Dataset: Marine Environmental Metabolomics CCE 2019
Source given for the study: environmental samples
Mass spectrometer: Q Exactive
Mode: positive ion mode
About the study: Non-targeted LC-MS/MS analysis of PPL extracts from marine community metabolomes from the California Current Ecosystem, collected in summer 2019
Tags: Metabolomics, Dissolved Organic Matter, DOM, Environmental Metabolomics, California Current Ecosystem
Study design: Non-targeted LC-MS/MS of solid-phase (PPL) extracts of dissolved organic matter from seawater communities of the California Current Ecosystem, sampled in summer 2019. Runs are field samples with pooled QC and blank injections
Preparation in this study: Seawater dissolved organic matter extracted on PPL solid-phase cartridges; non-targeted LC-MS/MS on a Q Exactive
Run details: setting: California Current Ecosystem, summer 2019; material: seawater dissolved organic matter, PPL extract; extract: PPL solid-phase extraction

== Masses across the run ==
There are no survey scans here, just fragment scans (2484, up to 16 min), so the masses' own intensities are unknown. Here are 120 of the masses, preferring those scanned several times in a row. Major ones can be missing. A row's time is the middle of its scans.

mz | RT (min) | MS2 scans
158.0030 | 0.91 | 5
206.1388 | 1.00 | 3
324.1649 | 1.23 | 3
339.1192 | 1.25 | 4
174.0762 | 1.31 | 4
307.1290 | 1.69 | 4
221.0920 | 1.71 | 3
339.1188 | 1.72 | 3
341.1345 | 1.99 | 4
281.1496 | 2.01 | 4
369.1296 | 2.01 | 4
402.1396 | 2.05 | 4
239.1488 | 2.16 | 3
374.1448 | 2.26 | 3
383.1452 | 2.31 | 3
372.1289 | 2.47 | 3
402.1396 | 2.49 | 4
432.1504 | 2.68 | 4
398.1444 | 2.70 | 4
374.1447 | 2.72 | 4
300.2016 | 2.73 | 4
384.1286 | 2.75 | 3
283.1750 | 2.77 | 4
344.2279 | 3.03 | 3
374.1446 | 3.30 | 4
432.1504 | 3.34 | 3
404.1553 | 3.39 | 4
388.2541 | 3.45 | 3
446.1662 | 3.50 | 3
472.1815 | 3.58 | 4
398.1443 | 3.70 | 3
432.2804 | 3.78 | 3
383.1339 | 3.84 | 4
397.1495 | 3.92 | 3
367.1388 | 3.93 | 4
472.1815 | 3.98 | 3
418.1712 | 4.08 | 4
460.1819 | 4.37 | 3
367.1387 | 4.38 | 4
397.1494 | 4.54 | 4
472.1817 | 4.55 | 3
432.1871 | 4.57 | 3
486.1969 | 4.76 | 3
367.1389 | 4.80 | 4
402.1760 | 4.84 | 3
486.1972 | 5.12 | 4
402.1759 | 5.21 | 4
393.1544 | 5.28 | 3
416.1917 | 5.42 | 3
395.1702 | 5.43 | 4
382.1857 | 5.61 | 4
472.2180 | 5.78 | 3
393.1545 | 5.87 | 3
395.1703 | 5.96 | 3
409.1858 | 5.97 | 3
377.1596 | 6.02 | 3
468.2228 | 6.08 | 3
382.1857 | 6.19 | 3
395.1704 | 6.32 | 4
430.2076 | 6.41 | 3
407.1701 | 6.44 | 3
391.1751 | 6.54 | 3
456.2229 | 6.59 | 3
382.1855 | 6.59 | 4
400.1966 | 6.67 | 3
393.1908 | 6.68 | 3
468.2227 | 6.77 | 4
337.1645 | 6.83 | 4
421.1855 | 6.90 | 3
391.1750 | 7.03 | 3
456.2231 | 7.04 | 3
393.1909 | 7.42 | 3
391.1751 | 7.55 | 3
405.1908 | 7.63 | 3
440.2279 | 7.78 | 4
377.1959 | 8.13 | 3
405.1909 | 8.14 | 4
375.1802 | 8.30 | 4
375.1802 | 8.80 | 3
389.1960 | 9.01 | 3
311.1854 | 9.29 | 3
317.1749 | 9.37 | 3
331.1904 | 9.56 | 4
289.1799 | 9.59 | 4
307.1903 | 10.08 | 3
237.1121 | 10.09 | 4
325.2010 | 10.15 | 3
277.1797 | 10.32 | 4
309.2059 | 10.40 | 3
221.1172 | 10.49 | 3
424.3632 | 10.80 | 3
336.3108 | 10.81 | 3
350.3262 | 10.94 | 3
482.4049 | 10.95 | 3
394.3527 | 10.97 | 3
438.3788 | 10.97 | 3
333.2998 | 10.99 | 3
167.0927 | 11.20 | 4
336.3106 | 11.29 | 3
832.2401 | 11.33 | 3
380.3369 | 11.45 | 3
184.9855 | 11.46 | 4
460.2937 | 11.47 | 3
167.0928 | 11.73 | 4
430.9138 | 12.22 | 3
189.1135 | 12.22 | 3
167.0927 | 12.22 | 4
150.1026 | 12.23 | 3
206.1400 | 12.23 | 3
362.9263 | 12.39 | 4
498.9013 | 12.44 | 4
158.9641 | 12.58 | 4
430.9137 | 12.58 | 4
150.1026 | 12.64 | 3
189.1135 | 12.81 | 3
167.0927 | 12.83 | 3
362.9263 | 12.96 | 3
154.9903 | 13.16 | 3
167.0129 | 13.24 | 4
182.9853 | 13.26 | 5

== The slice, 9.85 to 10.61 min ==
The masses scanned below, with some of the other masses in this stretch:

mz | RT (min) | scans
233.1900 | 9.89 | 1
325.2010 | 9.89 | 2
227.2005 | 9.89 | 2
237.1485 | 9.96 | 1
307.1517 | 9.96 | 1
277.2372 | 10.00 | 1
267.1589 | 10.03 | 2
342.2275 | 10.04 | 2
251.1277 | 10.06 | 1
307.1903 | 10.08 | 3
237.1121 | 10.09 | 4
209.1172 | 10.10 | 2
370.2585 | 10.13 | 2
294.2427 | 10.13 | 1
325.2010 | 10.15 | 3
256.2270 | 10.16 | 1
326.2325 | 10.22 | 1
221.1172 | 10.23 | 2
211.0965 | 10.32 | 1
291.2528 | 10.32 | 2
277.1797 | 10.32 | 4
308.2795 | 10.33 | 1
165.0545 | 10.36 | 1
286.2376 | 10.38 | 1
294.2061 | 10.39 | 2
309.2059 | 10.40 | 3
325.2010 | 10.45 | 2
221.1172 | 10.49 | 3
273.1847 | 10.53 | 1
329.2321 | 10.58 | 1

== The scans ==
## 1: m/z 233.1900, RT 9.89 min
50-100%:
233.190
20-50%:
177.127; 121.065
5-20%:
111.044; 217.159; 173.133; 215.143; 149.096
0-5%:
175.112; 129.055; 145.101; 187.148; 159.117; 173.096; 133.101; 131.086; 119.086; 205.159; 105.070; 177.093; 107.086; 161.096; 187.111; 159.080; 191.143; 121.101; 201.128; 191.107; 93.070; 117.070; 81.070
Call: Composition C16H25O+; not identified further. Estimated probability 1.00.
Peak formulas, by exact mass: 105.070 C8H9+; 107.086 C8H11+; 119.086 C9H11+; 121.065 C8H9O+; 131.086 C10H11+; 133.101 C10H13+; 145.101 C11H13+; 149.096 C10H13O+; 159.117 C12H15+; 161.096 C11H13O+; 173.133 C13H17+; 175.112 C12H15O+; 177.127 C12H17O+; 187.148 C14H19+; 191.143 C13H19O+; 205.159 C14H21O+; 217.159 C15H21O+; 233.190 precursor

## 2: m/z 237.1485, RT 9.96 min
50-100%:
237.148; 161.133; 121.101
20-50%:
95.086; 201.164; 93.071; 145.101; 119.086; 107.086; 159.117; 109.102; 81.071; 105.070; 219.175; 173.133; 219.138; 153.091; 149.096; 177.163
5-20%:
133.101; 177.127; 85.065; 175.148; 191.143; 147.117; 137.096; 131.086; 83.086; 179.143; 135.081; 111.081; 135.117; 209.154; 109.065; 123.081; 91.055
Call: Level 3: related to the [M+H]+ ion of 6-Oxocativic acid, CC1=CC(=O)C2C(C)(C)CCCC2(C)C1CCC(C)CC(=O)O, with -C6H12 (-84.0939 Da). 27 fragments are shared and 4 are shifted. Formula C14H20O3, [M+H]+. The scaffold is a hypothesis.
Peak formulas, by exact mass: 81.071 C6H9+; 83.086 C6H11+; 91.055 C7H7+; 93.071 C7H9+; 95.086 C7H11+; 105.070 C8H9+; 107.086 C8H11+; 109.065 C7H9O+; 109.102 C8H13+; 119.086 C9H11+; 121.101 C9H13+; 123.081 C8H11O+; 131.086 C10H11+; 133.101 C10H13+; 135.081 C9H11O+; 135.117 C10H15+; 137.096 C9H13O+; 145.101 C11H13+; 147.117 C11H15+; 149.096 C10H13O+; 159.117 C12H15+; 161.133 C12H17+; 173.133 C13H17+; 175.148 C13H19+; 177.127 C12H17O+; 179.143 C12H19O+; 191.143 C13H19O+; 219.138 C14H19O2+; 237.148 precursor

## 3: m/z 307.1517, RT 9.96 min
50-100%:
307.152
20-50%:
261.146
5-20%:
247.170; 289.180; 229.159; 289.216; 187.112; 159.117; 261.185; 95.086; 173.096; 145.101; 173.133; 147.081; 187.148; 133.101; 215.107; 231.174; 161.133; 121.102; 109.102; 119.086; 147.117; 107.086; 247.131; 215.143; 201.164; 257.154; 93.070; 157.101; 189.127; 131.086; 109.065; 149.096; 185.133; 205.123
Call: Ion C15H24NaO5+, likely [M+Na]+ of C15H24O5; structure open. Estimated probability 0.94.
Structure candidates for C15H24O5 [M+Na]+, most likely first: 0.09 CC1CCC2C(C)C(O)OC3OCC4(C)CC1C32OO4; 0.06 Dihydroartemisinin, CC1CCC2C(C)C(O)OC3OC4(C)CCC1C32OO4; 0.85 something else
Peak formulas, by exact mass: 93.070 C7H9+; 95.086 C7H11+; 107.086 C8H11+; 109.065 C7H9O+; 109.102 C8H13+; 119.086 C9H11+; 121.102 C9H13+; 131.086 C10H11+; 133.101 C10H13+; 145.101 C11H13+; 147.081 C10H11O+; 147.117 C11H15+; 149.096 C10H13O+; 157.101 C12H13+; 159.117 C12H15+; 161.133 C12H17+; 173.133 C13H17+; 185.133 C14H17+; 187.112 C13H15O+; 187.148 C14H19+; 189.127 C13H17O+; 205.123 C13H17O2+; 215.107 C14H15O2+; 215.143 C15H19O+; 247.131 C13H20NaO3+; 261.146 C14H22NaO3+; 307.152 precursor

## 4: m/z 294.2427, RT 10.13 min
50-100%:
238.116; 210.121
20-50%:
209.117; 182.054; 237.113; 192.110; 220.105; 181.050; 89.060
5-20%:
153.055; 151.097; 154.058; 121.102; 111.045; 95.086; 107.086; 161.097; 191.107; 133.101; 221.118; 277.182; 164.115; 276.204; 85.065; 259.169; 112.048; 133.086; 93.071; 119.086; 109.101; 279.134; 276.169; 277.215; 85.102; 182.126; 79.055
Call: Tentative composition C18H32NO2+. Another ion of the same compound would help confirm this. Some main peaks are unassigned, so the spectrum may be mixed.

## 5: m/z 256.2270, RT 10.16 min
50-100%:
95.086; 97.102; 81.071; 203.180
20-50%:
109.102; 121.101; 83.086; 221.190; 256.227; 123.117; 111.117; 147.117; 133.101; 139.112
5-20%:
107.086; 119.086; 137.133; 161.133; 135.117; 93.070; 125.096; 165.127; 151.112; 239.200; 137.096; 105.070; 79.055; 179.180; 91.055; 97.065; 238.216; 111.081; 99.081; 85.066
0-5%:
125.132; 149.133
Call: Composition C15H30NO2+; not identified further. Estimated probability 0.99.
Peak formulas, by exact mass: 79.055 C6H7+; 81.071 C6H9+; 83.086 C6H11+; 85.066 C5H9O+; 91.055 C7H7+; 93.070 C7H9+; 95.086 C7H11+; 97.065 C6H9O+; 97.102 C7H13+; 99.081 C6H11O+; 105.070 C8H9+; 107.086 C8H11+; 109.102 C8H13+; 111.081 C7H11O+; 111.117 C8H15+; 119.086 C9H11+; 121.101 C9H13+; 123.117 C9H15+; 125.096 C8H13O+; 125.132 C9H17+; 133.101 C10H13+; 135.117 C10H15+; 137.096 C9H13O+; 137.133 C10H17+; 139.112 C9H15O+; 161.133 C12H17+; 179.180 C13H23+; 203.180 C15H23+; 221.190 C15H25O+; 256.227 precursor

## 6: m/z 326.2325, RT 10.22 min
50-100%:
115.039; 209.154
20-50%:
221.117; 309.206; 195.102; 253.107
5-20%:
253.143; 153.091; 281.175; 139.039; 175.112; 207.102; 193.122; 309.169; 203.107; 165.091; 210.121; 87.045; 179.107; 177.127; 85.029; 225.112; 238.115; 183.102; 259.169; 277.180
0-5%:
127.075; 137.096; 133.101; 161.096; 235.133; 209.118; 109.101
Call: Composition C18H32NO4+; not identified further. Estimated probability 0.99.
Peak formulas, by exact mass: 85.029 C4H5O2+; 87.045 C4H7O2+; 115.039 C5H7O3+; 127.075 C7H11O2+; 133.101 C10H13+; 137.096 C9H13O+; 139.039 C7H7O3+; 153.091 C9H13O2+; 165.091 C10H13O2+; 175.112 C12H15O+; 177.127 C12H17O+; 179.107 C11H15O2+; 183.102 C10H15O3+; 193.122 C12H17O2+; 195.102 C11H15O3+; 209.154 C13H21O2+; 225.112 C12H17O4+; 253.143 C14H21O4+; 259.169 C17H23O2+; 277.180 C17H25O3+; 281.175 C16H25O4+; 309.206 C18H29O4+

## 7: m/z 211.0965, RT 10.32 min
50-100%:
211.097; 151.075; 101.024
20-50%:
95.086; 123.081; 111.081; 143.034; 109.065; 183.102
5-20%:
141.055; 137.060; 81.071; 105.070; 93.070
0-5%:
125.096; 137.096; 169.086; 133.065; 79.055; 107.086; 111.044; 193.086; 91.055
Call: Composition C11H15O4+; not identified further. Estimated probability 1.00.
Peak formulas, by exact mass: 79.055 C6H7+; 81.071 C6H9+; 93.070 C7H9+; 95.086 C7H11+; 101.024 C4H5O3+; 105.070 C8H9+; 109.065 C7H9O+; 111.081 C7H11O+; 123.081 C8H11O+; 125.096 C8H13O+; 133.065 C9H9O+; 137.060 C8H9O2+; 137.096 C9H13O+; 141.055 C7H9O3+; 143.034 C6H7O4+; 151.075 C9H11O2+; 169.086 C9H13O3+; 183.102 C10H15O3+; 211.097 precursor

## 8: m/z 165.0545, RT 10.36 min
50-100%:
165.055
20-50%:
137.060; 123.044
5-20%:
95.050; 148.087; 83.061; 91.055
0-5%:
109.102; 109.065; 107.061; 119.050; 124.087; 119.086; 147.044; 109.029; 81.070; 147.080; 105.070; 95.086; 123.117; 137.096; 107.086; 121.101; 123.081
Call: Composition C9H9O3+; not identified further. Estimated probability 1.00.
Peak formulas, by exact mass: 81.070 C6H9+; 91.055 C7H7+; 95.050 C6H7O+; 109.029 C6H5O2+; 109.065 C7H9O+; 119.050 C8H7O+; 123.044 C7H7O2+; 137.060 C8H9O2+; 147.044 C9H7O2+; 165.055 precursor

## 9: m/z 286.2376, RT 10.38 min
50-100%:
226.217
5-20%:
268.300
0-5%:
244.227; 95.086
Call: Ion C16H32NO3+, likely [M+H]+ of C16H31NO3; structure open. Estimated probability 0.77.
Peak formulas, by exact mass: 226.217 C14H28NO+; 244.227 C14H30NO2+

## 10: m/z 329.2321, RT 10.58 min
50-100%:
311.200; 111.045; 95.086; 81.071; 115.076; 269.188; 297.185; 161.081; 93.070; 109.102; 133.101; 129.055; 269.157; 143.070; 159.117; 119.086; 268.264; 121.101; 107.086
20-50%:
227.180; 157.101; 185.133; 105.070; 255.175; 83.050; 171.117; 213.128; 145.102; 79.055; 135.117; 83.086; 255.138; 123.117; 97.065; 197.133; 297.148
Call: Tentative composition C18H33O5+. Estimated probability 0.60.
Peak formulas, by exact mass: 79.055 C6H7+; 81.071 C6H9+; 83.050 C5H7O+; 83.086 C6H11+; 93.070 C7H9+; 95.086 C7H11+; 97.065 C6H9O+; 105.070 C8H9+; 107.086 C8H11+; 109.102 C8H13+; 111.045 C6H7O2+; 115.076 C6H11O2+; 119.086 C9H11+; 121.101 C9H13+; 123.117 C9H15+; 129.055 C6H9O3+; 133.101 C10H13+; 135.117 C10H15+; 143.070 C7H11O3+; 145.102 C11H13+; 157.101 C12H13+; 159.117 C12H15+; 161.081 C7H13O4+; 171.117 C13H15+; 197.133 C15H17+; 213.128 C15H17O+; 227.180 C17H23+

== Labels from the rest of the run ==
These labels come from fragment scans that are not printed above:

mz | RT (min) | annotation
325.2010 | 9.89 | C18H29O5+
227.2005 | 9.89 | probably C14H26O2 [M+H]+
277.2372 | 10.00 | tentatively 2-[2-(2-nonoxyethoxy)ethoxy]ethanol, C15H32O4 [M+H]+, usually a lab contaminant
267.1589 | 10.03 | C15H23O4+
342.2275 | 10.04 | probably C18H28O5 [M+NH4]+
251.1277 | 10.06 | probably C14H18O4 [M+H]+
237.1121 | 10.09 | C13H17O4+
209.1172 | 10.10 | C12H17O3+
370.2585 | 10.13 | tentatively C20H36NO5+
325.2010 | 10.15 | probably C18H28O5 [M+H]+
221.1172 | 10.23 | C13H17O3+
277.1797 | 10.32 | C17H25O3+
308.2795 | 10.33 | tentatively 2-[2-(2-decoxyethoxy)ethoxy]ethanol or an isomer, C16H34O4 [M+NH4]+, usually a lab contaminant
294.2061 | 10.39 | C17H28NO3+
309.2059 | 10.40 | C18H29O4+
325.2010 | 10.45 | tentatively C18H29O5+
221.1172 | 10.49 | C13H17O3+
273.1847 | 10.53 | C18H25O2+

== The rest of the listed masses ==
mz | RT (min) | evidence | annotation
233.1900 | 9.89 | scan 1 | C16H25O+
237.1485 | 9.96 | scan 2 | probably C14H20O3 [M+H]+
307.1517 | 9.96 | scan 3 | probably C15H24O5 [M+Na]+
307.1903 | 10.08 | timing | probably [M+H-H2O]+ of the molecule that gives 342.2275 (C18H28O5)
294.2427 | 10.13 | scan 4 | tentatively C18H32NO2+ (the spectrum may be mixed)
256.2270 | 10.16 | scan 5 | C15H30NO2+
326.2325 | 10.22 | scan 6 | C18H32NO4+
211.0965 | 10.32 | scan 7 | C11H15O4+
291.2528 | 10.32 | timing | probably [M+H]+ of the molecule that gives 308.2795 (tentatively 2-[2-(2-decoxyethoxy)ethoxy]ethanol or an isomer), usually a lab contaminant
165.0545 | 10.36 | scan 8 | C9H9O3+
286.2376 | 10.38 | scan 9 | probably C16H31NO3 [M+H]+
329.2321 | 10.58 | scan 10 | tentatively C18H33O5+

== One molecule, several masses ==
- At 10.04 min, 2 masses probably come from one molecule, C18H28O5: 342.2275 [M+NH4]+ and 307.1903 [M+H-H2O]+.
- At 10.33 min, 2 masses probably come from one molecule, tentatively 2-[2-(2-decoxyethoxy)ethoxy]ethanol or an isomer (C16H34O4), usually a lab contaminant: 308.2795 [M+NH4]+ and 291.2528 [M+H]+.